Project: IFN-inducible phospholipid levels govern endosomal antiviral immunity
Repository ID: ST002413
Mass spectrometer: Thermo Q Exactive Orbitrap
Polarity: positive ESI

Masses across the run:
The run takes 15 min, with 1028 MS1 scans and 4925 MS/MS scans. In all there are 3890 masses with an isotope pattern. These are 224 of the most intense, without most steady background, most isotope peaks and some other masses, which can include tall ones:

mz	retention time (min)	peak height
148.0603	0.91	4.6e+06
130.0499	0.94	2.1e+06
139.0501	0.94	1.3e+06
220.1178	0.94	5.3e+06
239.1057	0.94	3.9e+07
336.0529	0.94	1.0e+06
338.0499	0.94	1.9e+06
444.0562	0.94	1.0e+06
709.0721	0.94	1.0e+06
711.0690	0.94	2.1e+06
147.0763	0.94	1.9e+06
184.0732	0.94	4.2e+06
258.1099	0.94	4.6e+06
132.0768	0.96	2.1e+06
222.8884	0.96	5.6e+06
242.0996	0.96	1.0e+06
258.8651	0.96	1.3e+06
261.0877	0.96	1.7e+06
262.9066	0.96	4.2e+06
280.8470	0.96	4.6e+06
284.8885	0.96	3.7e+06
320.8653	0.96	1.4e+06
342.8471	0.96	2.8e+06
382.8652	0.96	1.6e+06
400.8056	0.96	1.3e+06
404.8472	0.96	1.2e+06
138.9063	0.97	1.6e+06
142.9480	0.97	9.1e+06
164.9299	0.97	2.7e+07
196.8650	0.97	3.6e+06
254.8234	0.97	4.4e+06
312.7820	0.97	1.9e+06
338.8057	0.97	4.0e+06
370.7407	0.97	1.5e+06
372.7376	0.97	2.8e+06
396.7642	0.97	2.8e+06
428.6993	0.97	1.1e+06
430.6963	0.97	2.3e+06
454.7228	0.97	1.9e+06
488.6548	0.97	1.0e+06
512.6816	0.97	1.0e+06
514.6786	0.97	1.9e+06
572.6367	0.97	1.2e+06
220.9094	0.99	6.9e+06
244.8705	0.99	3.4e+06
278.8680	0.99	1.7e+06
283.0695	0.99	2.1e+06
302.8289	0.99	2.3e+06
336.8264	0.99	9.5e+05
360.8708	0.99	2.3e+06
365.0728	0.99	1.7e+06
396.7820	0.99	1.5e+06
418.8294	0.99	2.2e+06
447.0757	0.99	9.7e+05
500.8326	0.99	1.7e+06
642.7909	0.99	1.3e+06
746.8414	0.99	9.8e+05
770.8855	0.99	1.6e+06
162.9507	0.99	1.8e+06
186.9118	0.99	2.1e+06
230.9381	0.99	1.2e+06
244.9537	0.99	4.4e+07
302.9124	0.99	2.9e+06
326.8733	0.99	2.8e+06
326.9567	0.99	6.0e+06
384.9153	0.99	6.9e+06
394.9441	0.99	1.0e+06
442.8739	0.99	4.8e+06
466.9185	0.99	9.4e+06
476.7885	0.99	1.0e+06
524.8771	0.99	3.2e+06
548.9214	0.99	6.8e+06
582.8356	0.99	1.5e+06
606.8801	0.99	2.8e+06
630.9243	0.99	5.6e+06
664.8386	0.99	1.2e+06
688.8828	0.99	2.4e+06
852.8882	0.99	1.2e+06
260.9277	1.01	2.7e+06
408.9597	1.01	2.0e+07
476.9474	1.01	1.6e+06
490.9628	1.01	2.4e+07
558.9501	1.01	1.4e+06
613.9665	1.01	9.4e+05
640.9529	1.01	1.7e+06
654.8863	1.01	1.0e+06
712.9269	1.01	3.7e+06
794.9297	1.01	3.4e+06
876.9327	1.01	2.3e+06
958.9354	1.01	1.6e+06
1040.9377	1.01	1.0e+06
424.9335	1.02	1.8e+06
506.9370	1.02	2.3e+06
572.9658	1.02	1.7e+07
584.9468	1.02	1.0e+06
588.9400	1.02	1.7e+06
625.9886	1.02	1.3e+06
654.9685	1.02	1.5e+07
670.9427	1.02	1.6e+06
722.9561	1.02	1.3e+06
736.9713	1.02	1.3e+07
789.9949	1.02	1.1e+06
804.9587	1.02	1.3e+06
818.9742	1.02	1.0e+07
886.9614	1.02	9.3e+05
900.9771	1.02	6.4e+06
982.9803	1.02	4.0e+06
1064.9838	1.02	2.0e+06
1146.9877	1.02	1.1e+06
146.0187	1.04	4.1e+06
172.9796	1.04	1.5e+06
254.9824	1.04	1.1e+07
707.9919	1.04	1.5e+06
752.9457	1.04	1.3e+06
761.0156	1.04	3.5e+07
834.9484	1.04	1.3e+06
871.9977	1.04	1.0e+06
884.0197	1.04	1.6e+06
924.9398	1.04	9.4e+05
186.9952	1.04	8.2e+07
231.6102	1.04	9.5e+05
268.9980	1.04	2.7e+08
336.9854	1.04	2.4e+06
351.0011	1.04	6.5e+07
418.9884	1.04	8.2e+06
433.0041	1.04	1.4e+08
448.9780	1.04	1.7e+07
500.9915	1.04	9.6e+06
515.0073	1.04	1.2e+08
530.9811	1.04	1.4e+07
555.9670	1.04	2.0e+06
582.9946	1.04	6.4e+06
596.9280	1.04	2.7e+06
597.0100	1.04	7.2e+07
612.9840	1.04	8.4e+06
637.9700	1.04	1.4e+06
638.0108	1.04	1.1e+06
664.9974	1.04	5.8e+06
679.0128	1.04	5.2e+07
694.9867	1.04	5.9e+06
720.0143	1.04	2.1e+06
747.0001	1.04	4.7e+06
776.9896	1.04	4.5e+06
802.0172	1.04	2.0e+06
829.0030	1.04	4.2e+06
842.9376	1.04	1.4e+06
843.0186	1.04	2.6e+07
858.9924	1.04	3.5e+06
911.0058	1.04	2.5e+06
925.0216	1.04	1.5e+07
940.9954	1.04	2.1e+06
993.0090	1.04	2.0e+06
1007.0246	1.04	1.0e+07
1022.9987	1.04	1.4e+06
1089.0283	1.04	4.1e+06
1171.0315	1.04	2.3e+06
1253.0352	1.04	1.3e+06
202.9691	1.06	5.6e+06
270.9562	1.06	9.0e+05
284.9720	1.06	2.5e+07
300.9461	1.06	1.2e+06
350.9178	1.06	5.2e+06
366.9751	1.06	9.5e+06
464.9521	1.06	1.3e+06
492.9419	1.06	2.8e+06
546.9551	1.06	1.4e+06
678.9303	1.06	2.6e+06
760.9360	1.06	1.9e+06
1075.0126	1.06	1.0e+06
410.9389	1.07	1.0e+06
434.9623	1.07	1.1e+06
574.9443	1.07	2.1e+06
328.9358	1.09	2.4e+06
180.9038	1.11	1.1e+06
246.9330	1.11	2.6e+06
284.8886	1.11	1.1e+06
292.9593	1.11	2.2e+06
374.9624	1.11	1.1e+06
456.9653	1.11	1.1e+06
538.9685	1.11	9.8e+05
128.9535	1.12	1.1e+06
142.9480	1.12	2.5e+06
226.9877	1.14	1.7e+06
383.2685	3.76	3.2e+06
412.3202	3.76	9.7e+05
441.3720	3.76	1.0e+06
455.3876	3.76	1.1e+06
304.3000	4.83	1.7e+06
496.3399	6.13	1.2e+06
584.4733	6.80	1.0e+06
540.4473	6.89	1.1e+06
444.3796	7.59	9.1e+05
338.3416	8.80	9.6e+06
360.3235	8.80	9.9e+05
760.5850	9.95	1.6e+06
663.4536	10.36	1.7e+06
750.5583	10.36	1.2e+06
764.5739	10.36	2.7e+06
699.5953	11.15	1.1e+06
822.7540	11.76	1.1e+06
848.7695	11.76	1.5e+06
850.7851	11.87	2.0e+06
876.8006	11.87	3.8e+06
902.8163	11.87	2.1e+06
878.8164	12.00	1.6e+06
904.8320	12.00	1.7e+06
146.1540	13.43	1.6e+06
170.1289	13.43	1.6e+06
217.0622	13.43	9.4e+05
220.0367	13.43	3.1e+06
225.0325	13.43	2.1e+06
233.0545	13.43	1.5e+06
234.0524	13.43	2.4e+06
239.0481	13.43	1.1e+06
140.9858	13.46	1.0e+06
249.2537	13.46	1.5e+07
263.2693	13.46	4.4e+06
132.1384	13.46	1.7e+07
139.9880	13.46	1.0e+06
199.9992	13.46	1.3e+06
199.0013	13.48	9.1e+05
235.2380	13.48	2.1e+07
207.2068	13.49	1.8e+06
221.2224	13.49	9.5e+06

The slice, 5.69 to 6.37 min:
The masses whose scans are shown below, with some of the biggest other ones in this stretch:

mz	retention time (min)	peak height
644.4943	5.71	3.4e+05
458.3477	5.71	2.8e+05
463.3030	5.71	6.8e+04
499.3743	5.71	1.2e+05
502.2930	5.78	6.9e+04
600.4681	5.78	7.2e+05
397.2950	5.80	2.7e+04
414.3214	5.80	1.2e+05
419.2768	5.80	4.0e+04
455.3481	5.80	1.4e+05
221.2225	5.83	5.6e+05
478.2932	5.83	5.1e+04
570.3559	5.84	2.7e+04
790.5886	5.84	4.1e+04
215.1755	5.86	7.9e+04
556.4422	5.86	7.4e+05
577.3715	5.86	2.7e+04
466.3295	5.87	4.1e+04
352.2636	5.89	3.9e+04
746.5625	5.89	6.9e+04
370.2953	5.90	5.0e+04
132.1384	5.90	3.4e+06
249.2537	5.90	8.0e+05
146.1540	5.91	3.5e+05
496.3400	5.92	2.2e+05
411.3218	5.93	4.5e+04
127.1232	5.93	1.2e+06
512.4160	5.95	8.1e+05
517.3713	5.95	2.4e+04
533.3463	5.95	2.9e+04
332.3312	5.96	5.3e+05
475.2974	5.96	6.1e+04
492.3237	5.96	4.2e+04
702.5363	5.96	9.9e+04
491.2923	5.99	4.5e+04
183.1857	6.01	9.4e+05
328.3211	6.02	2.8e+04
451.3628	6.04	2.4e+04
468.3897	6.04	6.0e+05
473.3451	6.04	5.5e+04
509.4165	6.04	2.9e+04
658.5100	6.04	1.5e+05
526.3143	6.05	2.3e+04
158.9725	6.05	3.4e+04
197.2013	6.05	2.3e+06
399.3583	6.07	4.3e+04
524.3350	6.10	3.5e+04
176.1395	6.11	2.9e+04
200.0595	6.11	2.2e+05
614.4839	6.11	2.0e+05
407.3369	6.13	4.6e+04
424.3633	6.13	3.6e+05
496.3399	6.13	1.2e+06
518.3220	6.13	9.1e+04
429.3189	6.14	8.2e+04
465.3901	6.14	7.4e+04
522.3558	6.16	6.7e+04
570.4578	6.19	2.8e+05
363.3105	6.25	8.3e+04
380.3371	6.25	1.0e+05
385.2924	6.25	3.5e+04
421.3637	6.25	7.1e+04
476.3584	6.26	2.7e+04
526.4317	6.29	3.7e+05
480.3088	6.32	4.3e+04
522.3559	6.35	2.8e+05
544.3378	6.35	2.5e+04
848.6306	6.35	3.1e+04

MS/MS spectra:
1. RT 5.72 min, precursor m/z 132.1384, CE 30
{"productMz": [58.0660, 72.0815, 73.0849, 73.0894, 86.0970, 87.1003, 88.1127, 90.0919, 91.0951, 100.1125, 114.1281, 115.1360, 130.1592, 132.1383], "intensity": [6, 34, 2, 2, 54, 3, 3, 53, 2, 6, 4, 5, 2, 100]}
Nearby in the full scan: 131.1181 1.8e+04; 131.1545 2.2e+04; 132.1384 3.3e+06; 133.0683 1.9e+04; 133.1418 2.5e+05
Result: Ion formula C7H18NO+; adduct and structure open. Estimated probability 1.00. Likely class: Organonitrogen compounds.
Peak assignments: 132.1383: precursor; 114.1281: C7H16N+ (loss of H2O); 100.1125: C6H14N+ (loss of CH4O); 90.0919: C4H12NO+ (loss of C3H6); 88.1127: C5H14N+ (loss of C2H4O); 86.0970: C5H12N+ (loss of C2H6O); 72.0815: C4H10N+ (loss of C3H8O); 58.0660: C3H8N+ (loss of C4H10O)

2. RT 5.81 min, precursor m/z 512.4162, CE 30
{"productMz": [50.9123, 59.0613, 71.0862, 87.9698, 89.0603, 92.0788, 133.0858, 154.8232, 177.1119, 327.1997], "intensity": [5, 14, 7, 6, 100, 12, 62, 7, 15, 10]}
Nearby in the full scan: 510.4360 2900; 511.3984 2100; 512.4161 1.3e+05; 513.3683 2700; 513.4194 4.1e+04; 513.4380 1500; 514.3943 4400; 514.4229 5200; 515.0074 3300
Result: C26H58NO8+; most likely C26H54O8 as [M+NH4]+. No structure assigned. A better scan would help confirm this. Estimated probability 0.76.
Peak assignments: 177.1119: C8H17O4+; 133.0858: C6H13O3+; 89.0603: C4H9O2+; 71.0862: C5H11+

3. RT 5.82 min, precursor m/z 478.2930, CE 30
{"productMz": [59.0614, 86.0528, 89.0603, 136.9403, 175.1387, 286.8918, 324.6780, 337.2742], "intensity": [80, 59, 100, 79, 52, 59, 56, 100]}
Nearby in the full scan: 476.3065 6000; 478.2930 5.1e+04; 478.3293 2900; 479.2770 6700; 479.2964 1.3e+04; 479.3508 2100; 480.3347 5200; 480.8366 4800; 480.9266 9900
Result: Lipid: LPE 18:2 (C23H44NO7P, [M+H]+). The chain is known only by its carbons and double bonds.
Peak assignments: 337.2742: C21H37O3+ (loss of C2H8NO4P); 89.0603: C4H9O2+

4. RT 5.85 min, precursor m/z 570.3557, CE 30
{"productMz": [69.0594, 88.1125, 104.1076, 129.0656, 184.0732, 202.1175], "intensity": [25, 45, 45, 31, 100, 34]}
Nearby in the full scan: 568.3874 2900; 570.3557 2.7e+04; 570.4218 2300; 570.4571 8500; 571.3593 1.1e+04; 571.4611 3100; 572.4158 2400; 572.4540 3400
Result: lysophosphatidylcholine; LPC 22:5; C30H52NO7P; [M+H]+.
Peak assignments: 184.0732: C5H15NO4P+; 104.1076: C5H14NO+; 88.1125: C5H14N+

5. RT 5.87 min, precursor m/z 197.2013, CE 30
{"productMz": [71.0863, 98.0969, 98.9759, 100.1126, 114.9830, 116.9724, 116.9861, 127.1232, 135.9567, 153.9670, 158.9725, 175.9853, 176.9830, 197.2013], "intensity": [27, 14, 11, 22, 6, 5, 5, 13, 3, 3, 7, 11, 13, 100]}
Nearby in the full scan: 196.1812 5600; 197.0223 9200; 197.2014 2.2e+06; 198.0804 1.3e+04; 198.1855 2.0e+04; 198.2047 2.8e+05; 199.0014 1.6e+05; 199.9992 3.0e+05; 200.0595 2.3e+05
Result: Tentative composition C12H25N2+. This spectrum alone may not be enough to confirm it. Estimated probability 0.71.
Peak assignments: 197.2013: precursor; 127.1232: C7H15N2+ (loss of C5H10); 100.1126: C6H14N+ (loss of C6H11N); 98.0969: C6H12N+ (loss of C6H13N); 71.0863: C5H11+ (loss of C7H14N2)

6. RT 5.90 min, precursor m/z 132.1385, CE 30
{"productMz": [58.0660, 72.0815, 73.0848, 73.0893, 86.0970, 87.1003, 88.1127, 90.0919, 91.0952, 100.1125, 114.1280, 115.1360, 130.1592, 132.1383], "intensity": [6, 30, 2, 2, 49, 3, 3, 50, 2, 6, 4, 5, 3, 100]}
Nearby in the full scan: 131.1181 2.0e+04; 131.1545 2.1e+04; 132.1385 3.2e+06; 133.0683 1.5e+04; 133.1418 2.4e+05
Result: Ion formula C7H18NO+; adduct and structure open. Estimated probability 1.00. Likely class: Organonitrogen compounds.
Peak assignments: 132.1383: precursor; 114.1280: C7H16N+ (loss of H2O); 100.1125: C6H14N+ (loss of CH4O); 90.0919: C4H12NO+ (loss of C3H6); 88.1127: C5H14N+ (loss of C2H4O); 86.0970: C5H12N+ (loss of C2H6O); 72.0815: C4H10N+ (loss of C3H8O); 58.0660: C3H8N+ (loss of C4H10O)

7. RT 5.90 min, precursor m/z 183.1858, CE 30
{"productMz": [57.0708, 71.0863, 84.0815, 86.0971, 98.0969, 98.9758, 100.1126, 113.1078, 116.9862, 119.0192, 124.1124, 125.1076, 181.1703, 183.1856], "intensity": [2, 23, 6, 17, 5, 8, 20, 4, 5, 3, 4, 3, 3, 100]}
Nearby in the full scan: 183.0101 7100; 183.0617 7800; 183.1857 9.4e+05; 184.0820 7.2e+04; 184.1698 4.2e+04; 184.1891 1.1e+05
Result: C11H23N2+; most likely C11H22N2 as [M+H]+. No structure assigned. Estimated probability 0.82.
Peak assignments: 183.1856: precursor; 125.1076: C7H13N2+ (loss of C4H10); 124.1124: C8H14N+ (loss of C3H9N); 113.1078: C6H13N2+ (loss of C5H10); 100.1126: C6H14N+ (loss of C5H9N); 98.0969: C6H12N+ (loss of C5H11N); 86.0971: C5H12N+ (loss of C6H11N); 84.0815: C5H10N+ (loss of C6H13N); 71.0863: C5H11+ (loss of C6H12N2); 57.0708: C4H9+ (loss of C7H14N2)

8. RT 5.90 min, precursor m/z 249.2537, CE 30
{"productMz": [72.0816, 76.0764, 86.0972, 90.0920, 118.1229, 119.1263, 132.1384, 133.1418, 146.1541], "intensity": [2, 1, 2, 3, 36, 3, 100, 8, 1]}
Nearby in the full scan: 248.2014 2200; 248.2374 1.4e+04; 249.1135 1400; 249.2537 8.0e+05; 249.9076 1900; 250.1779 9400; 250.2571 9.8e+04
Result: Fragments with one fitting formula: 132.1384 C7H18NO+, 118.1229 C6H16NO+.

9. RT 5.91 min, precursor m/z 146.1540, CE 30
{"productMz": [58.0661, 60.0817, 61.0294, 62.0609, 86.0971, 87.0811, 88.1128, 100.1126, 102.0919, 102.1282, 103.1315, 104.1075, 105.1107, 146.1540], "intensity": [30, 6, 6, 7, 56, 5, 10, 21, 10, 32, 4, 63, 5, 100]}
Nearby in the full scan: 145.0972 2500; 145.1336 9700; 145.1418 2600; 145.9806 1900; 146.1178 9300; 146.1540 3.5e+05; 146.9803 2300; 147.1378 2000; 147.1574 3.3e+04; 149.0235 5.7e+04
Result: Ion formula C8H20NO+; adduct and structure open. Estimated probability 0.93. Likely class: Organonitrogen compounds.
Peak assignments: 146.1540: precursor; 104.1075: C5H14NO+ (loss of C3H6); 102.1282: C6H16N+ (loss of C2H4O); 102.0919: C5H12NO+ (loss of C3H8); 100.1126: C6H14N+ (loss of C2H6O); 88.1128: C5H14N+ (loss of C3H6O); 87.0811: C5H11O+ (loss of C3H9N); 86.0971: C5H12N+ (loss of C3H8O); 62.0609: C2H8NO+ (loss of C6H12); 60.0817: C3H10N+ (loss of C5H10O); 58.0661: C3H8N+ (loss of C5H12O)

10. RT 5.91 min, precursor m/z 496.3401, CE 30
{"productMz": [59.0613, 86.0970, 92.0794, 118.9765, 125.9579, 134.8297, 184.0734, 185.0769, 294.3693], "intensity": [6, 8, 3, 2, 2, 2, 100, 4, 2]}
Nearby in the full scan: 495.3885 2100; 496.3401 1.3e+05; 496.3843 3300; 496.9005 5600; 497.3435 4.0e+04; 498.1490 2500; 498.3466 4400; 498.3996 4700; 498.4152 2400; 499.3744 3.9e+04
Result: Ion formula C24H51NO7P+; adduct and structure open. Estimated probability 1.00. Likely class: Glycerophospholipids.
Peak assignments: 184.0734: C5H15NO4P+; 86.0970: C5H12N+

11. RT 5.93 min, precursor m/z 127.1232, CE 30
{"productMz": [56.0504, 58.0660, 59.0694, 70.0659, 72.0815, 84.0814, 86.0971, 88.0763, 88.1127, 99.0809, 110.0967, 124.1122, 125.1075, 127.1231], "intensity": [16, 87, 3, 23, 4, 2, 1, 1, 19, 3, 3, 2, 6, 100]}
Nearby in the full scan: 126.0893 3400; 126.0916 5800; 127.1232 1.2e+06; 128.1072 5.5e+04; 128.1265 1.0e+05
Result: C7H15N2+; most likely C7H14N2 as [M+H]+. No structure assigned. Estimated probability 0.71.
Peak assignments: 127.1231: precursor; 88.1127: C5H14N+ (loss of C2HN); 72.0815: C4H10N+ (loss of C3H5N); 70.0659: C4H8N+ (loss of C3H7N); 58.0660: C3H8N+ (loss of C4H7N); 56.0504: C3H6N+ (loss of C4H9N)

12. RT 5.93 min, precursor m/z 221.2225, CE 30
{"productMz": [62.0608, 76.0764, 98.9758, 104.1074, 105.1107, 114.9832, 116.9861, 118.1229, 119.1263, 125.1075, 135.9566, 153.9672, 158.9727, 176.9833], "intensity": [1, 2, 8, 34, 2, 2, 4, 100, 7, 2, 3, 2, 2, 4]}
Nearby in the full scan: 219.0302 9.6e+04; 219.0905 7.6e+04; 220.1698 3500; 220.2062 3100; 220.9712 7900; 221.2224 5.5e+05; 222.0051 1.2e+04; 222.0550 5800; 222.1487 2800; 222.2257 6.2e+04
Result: Fragments with one fitting formula: 118.1229 C6H16NO+, 104.1074 C5H14NO+. Often a marker: 104.1074 (choline); isomers are possible.

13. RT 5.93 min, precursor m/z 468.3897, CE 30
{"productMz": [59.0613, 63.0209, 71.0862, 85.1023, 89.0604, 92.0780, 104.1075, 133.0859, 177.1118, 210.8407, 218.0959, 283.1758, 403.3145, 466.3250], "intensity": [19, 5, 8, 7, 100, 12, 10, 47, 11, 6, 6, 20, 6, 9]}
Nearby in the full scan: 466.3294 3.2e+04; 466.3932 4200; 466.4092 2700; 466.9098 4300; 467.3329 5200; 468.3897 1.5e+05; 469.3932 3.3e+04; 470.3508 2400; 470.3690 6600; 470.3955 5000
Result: C24H54NO7+; most likely C24H50O7 as [M+NH4]+. No structure assigned. Estimated probability 0.95. Likely class: Organooxygen compounds.
Peak assignments: 283.1758: C12H27O7+ (loss of C12H27N); 85.1023: C6H13+; 71.0862: C5H11+
Chance of each structure for C24H50O7 [M+NH4]+: Hexaethylene glycol monododecyl ether, CCCCCCCCCCCCOCCOCCOCCOCCOCCOCCO 0.18; CCCCCCCCCCC(C)OCCOCCOCCOCCOCCOCCO (in silico) 0.05; CC(C)CC(C)CC(CC(C)C)OCCOCCOCCOCCOCCOCCO 0.04; something else 0.73

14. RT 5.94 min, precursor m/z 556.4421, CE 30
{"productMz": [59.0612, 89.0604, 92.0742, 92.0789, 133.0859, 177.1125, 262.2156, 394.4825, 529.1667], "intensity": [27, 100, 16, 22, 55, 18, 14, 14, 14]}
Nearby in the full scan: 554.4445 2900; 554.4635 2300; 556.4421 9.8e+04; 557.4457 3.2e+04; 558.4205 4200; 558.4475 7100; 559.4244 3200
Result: [M+NH4]+ of C28H58O9; probably Octaethylene glycol monododecyl ether, CCCCCCCCCCCCOCCOCCOCCOCCOCCOCCOCCOCCO or a near isomer. Estimated probability 0.73. Likely class: Organooxygen compounds.
Peak assignments: 177.1125: C8H17O4+; 133.0859: C6H13O3+; 89.0604: C4H9O2+

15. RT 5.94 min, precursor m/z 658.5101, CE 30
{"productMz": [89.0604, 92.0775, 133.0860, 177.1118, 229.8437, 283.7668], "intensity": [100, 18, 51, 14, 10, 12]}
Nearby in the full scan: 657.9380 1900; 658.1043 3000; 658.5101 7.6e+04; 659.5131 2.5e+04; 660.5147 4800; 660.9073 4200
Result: C33H72NO11+; most likely C33H68O11 as [M+NH4]+. No structure assigned. Estimated probability 0.76. Likely class: Organooxygen compounds.
Peak assignments: 133.0860: C6H13O3+; 89.0604: C4H9O2+
Chance of each structure for C33H68O11 [M+NH4]+: C13-Alcohol-10-ethoxylate, CCCCCCCCCCCCCOCCOCCOCCOCCOCCOCCOCCOCCOCCOCCO 0.23; CCCCCCCCCCCC(C)OCCOCCOCCOCCOCCOCCOCCOCCOCCOCCO 0.20; CC(C)CCCCCCCCCCOCCOCCOCCOCCOCCOCCOCCOCCOCCOCCO 0.05; something else 0.52

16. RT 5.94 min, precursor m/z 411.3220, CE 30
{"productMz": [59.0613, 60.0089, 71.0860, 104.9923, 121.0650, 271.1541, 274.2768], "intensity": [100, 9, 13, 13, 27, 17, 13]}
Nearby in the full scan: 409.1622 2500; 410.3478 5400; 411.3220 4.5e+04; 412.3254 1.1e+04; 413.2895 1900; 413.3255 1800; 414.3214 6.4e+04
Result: Ion formula C23H43N2O4+; adduct and structure open. This ion alone may not settle the call. Estimated probability 0.96.
Peak assignments: 121.0650: C8H9O+; 71.0860: C5H11+; 60.0089: CH2NO2+; 59.0613: C2H7N2+

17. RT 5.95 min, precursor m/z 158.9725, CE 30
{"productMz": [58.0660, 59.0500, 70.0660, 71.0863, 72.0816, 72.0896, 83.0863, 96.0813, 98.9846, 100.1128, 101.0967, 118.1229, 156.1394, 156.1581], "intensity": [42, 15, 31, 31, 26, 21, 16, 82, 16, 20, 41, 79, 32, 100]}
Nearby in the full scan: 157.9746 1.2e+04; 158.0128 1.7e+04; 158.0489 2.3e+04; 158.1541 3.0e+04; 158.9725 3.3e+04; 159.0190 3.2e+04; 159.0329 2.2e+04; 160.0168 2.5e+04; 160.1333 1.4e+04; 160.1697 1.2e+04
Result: No confident match or formula. The spectrum may be mixed.

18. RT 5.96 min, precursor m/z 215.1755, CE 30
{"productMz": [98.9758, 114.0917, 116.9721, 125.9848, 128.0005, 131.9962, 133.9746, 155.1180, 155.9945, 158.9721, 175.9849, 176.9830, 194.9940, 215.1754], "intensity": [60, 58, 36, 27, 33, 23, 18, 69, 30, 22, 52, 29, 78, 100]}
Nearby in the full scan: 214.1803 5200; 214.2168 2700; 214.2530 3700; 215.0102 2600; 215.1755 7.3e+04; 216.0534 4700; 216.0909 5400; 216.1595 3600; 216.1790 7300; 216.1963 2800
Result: Tentative composition C11H23N2O2+. This spectrum alone may not be enough to confirm it. Much of the strong signal is not assigned to this ion.

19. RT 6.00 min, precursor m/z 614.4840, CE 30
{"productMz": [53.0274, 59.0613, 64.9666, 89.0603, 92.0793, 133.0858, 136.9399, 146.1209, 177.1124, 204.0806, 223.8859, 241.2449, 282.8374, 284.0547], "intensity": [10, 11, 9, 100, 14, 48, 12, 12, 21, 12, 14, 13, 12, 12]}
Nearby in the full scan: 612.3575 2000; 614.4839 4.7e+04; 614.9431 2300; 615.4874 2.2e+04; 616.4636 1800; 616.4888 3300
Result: Tentative composition C31H68NO10+. Estimated probability 0.65.
Peak assignments: 177.1124: C8H17O4+; 133.0858: C6H13O3+; 89.0603: C4H9O2+
Chance of each structure for C31H64O10 [M+NH4]+: CCCCCCCCCCCCCOCCOCCOCCOCCOCCOCCOCCOCCOCCO 0.17; something else 0.83

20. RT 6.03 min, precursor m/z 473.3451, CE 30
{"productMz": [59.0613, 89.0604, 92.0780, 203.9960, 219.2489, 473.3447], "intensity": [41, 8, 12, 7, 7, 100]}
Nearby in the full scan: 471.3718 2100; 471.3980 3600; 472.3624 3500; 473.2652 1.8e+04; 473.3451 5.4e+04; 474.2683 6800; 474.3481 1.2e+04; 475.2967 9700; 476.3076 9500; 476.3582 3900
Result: Comes out with scan 13, and the two masses fit one molecule, C24H50O7, as [M+NH4]+ there and [M+Na]+ here. That would make the ion C24H50NaO7+.

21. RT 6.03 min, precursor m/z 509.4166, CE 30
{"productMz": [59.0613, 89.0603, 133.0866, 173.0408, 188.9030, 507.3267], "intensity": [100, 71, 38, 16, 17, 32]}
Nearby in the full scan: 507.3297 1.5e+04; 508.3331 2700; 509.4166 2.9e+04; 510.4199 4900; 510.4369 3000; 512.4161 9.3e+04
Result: Tentative composition C26H57N2O7+. This ion alone may not settle the call. Estimated probability 0.82.
Peak assignments: 173.0408: C2H9N2O7+; 59.0613: C2H7N2+

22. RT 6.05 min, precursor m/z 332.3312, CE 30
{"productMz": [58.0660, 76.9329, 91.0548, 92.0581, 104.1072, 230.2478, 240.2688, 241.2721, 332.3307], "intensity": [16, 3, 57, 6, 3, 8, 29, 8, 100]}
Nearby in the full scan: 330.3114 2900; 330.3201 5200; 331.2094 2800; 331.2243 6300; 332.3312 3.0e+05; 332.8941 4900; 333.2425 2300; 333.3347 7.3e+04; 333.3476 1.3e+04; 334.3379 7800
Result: Benzyl-dimethyl-tetradecylammonium, CCCCCCCCCCCCCC[N+](C)(C)Cc1ccccc1 or a close isomer (C23H42N, [M]+). Estimated probability 0.96. Likely class: Benzene and substituted derivatives.
Peak assignments: 332.3307: precursor; 240.2688: C16H34N+ (loss of C7H8); 91.0548: C7H7+; 58.0660: C3H8N+

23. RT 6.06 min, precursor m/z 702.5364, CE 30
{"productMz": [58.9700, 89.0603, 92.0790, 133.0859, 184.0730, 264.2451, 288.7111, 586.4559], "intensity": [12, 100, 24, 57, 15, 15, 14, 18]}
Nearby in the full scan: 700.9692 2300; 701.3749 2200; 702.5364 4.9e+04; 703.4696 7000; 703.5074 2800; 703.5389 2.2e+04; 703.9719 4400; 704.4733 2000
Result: Tentative composition C35H76NO12+. Estimated probability 0.60.
Peak assignments: 133.0859: C6H13O3+; 89.0603: C4H9O2+
Chance of each structure for C35H72O12 [M+NH4]+: CCCCCCCCCCCCCOCCOCCOCCOCCOCCOCCOCCOCCOCCOCCOCCO 0.52; something else 0.48

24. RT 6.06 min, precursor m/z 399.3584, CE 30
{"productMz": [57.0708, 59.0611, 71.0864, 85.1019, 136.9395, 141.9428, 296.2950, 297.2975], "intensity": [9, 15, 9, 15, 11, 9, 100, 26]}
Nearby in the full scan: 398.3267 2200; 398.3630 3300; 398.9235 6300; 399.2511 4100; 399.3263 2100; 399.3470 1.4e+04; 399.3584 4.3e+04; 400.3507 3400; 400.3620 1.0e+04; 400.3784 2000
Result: Ion formula C23H47N2O3+; adduct and structure open.

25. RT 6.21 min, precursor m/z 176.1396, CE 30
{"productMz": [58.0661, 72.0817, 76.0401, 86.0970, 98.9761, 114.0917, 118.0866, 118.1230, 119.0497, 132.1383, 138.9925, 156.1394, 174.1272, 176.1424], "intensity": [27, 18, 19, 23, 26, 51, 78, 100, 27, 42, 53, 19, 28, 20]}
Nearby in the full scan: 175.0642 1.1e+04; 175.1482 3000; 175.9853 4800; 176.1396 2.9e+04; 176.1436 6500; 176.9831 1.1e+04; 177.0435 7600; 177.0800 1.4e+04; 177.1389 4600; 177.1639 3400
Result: Fragments with one fitting formula: 118.1230 C6H16NO+, 118.0866 C5H12NO2+, 114.0917 C6H12NO+, 86.0970 C5H12N+, 76.0401 C2H6NO2+. Often a marker: 86.0970 (leucine or isoleucine immonium); isomers are possible.

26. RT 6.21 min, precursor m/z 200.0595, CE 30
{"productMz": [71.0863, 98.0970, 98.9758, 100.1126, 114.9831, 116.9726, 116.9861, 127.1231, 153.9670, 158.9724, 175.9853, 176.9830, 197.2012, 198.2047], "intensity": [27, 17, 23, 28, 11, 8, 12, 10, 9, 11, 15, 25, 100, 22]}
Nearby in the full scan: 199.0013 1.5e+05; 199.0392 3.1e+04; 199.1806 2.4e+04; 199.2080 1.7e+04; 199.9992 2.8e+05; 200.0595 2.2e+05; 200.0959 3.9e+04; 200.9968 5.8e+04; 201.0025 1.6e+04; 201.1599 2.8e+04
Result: Unassigned. The spectrum may be mixed.

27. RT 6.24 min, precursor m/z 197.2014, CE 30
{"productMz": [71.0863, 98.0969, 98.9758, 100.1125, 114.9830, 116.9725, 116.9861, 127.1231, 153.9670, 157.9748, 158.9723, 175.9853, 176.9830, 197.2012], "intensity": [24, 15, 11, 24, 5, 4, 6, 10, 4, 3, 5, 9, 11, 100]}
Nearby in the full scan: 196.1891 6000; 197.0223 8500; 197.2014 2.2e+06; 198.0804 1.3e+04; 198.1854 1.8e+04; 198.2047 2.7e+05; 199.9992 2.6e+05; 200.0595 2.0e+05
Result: Tentative composition C12H25N2+. This spectrum alone may not be enough to confirm it. Estimated probability 0.78.
Peak assignments: 197.2012: precursor; 127.1231: C7H15N2+ (loss of C5H10); 100.1125: C6H14N+ (loss of C6H11N); 98.0969: C6H12N+ (loss of C6H13N); 71.0863: C5H11+ (loss of C7H14N2)

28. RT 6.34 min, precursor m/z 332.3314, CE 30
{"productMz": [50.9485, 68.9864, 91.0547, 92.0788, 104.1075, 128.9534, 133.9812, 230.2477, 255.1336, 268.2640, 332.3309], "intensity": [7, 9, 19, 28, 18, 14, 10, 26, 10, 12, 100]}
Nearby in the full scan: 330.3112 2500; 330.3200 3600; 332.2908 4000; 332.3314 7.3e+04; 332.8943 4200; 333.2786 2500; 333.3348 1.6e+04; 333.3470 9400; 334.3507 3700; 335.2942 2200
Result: Ion formula C23H42N+; adduct and structure open. A better scan would help confirm this.

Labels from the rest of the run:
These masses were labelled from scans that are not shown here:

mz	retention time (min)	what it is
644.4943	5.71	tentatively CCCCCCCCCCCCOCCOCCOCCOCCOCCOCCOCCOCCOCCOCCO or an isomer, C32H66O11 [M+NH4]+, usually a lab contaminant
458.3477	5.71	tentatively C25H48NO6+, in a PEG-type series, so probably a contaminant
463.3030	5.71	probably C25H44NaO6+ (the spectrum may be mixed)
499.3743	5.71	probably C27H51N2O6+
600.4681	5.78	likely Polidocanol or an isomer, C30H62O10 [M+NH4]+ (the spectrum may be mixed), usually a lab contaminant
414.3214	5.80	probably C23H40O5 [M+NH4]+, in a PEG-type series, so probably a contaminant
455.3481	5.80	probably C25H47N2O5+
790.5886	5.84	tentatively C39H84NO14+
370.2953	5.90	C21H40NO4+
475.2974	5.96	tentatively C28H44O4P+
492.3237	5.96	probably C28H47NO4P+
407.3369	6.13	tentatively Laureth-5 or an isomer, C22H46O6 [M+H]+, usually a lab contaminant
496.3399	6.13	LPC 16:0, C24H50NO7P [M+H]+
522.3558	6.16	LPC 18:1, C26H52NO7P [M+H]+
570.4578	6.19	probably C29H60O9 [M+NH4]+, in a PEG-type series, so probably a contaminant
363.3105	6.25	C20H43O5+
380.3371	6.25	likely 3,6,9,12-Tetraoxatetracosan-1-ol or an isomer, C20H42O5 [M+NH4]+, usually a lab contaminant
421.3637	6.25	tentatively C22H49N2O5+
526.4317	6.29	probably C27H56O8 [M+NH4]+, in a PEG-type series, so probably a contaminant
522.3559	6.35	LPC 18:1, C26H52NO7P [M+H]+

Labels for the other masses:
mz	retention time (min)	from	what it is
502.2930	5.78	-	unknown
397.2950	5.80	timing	probably [M+H]+ of the molecule that gives 414.3214 (C23H40O5), in a PEG-type series, so probably a contaminant
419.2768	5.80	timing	probably [M+Na]+ of the molecule that gives 414.3214 (C23H40O5), in a PEG-type series, so probably a contaminant
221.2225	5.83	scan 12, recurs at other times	unknown (perhaps background, or a peak's tail)
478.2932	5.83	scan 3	LPE 18:2, C23H44NO7P [M+H]+
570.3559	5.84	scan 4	LPC 22:5, C30H52NO7P [M+H]+
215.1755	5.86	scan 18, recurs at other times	tentatively C11H23N2O2+ (the spectrum may be mixed) (perhaps background, or a peak's tail)
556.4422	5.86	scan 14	likely Octaethylene glycol monododecyl ether or an isomer, C28H58O9 [M+NH4]+, usually a lab contaminant
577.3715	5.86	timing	probably [M+K]+ of the molecule that gives 556.4422 (likely Octaethylene glycol monododecyl ether or an isomer), usually a lab contaminant
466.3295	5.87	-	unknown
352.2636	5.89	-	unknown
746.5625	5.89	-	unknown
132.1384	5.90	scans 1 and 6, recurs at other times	C7H18NO+ (perhaps background, or a peak's tail)
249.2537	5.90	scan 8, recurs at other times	unknown (perhaps background, or a peak's tail)
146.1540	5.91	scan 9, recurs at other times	C8H20NO+ (perhaps background, or a peak's tail)
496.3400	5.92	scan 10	C24H51NO7P+
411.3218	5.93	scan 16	probably C23H43N2O4+
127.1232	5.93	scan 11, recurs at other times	probably C7H14N2 [M+H]+ (perhaps background, or a peak's tail)
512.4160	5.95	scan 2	probably C26H54O8 [M+NH4]+, in a PEG-type series, so probably a contaminant
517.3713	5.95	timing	probably [M+Na]+ of the molecule that gives 512.4160 (C26H54O8), in a PEG-type series, so probably a contaminant
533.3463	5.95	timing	probably [M+K]+ of the molecule that gives 512.4160 (C26H54O8), in a PEG-type series, so probably a contaminant
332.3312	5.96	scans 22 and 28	Benzyl-dimethyl-tetradecylammonium or an isomer, C23H42N [M]+, usually a lab contaminant
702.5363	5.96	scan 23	tentatively C35H76NO12+
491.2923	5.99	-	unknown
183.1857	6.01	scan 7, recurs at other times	probably C11H22N2 [M+H]+ (perhaps background, or a peak's tail)
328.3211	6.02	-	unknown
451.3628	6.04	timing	probably [M+H]+ of the molecule that gives 468.3897 (C24H50O7), in a PEG-type series, so probably a contaminant
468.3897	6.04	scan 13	probably C24H50O7 [M+NH4]+, in a PEG-type series, so probably a contaminant
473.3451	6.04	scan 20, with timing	probably [M+Na]+ of the molecule that gives 468.3897 (C24H50O7), in a PEG-type series, so probably a contaminant
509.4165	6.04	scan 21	tentatively C26H57N2O7+
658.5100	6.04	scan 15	probably C33H68O11 [M+NH4]+
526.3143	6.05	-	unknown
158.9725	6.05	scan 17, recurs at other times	unknown (perhaps background, or a peak's tail)
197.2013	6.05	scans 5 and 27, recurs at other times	tentatively C12H25N2+ (perhaps background, or a peak's tail)
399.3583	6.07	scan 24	probably C23H47N2O3+
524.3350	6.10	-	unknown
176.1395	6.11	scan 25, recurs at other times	unknown (perhaps background, or a peak's tail)
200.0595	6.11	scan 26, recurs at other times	unknown (perhaps background, or a peak's tail)
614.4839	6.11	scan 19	tentatively C31H68NO10+
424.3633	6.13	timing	probably [M+NH4]+ of the molecule that gives 407.3369 (tentatively Laureth-5 or an isomer), usually a lab contaminant
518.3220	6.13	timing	probably [M+Na]+ of the molecule that gives 496.3399 (LPC 16:0)
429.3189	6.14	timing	probably [M+Na]+ of the molecule that gives 407.3369 (tentatively Laureth-5 or an isomer), usually a lab contaminant
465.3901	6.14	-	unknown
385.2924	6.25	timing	probably [M+Na]+ of the molecule that gives 380.3371 (likely 3,6,9,12-Tetraoxatetracosan-1-ol or an isomer), usually a lab contaminant
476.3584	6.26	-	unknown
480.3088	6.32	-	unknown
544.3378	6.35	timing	probably [M+Na]+ of the molecule that gives 522.3559 (LPC 18:1)
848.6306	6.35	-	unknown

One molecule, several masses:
- At 5.80 min, 3 masses probably come from one molecule, C23H40O5, in a PEG-type series, so probably a contaminant: 414.3214 [M+NH4]+, 397.2950 [M+H]+ and 419.2768 [M+Na]+.
- At 5.86 min, 2 masses probably come from one molecule, likely Octaethylene glycol monododecyl ether or an isomer (C28H58O9), usually a lab contaminant: 556.4422 [M+NH4]+ and 577.3715 [M+K]+.
- At 5.95 min, 3 masses probably come from one molecule, C26H54O8, in a PEG-type series, so probably a contaminant: 512.4160 [M+NH4]+, 517.3713 [M+Na]+ and 533.3463 [M+K]+.
- At 6.04 min, 3 masses probably come from one molecule, C24H50O7, in a PEG-type series, so probably a contaminant: 468.3897 [M+NH4]+, 451.3628 [M+H]+ and 473.3451 [M+Na]+.
- At 6.13 min, 2 masses probably come from one molecule, LPC 16:0 (C24H50NO7P): 496.3399 [M+H]+ and 518.3220 [M+Na]+.
- At 6.13 min, 3 masses probably come from one molecule, tentatively Laureth-5 or an isomer (C22H46O6), usually a lab contaminant: 407.3369 [M+H]+, 429.3189 [M+Na]+ and 424.3633 [M+NH4]+.
- At 6.25 min, 2 masses probably come from one molecule, likely 3,6,9,12-Tetraoxatetracosan-1-ol or an isomer (C20H42O5), usually a lab contaminant: 380.3371 [M+NH4]+ and 385.2924 [M+Na]+.
- At 6.35 min, 2 masses probably come from one molecule, LPC 18:1 (C26H52NO7P): 522.3559 [M+H]+ and 544.3378 [M+Na]+.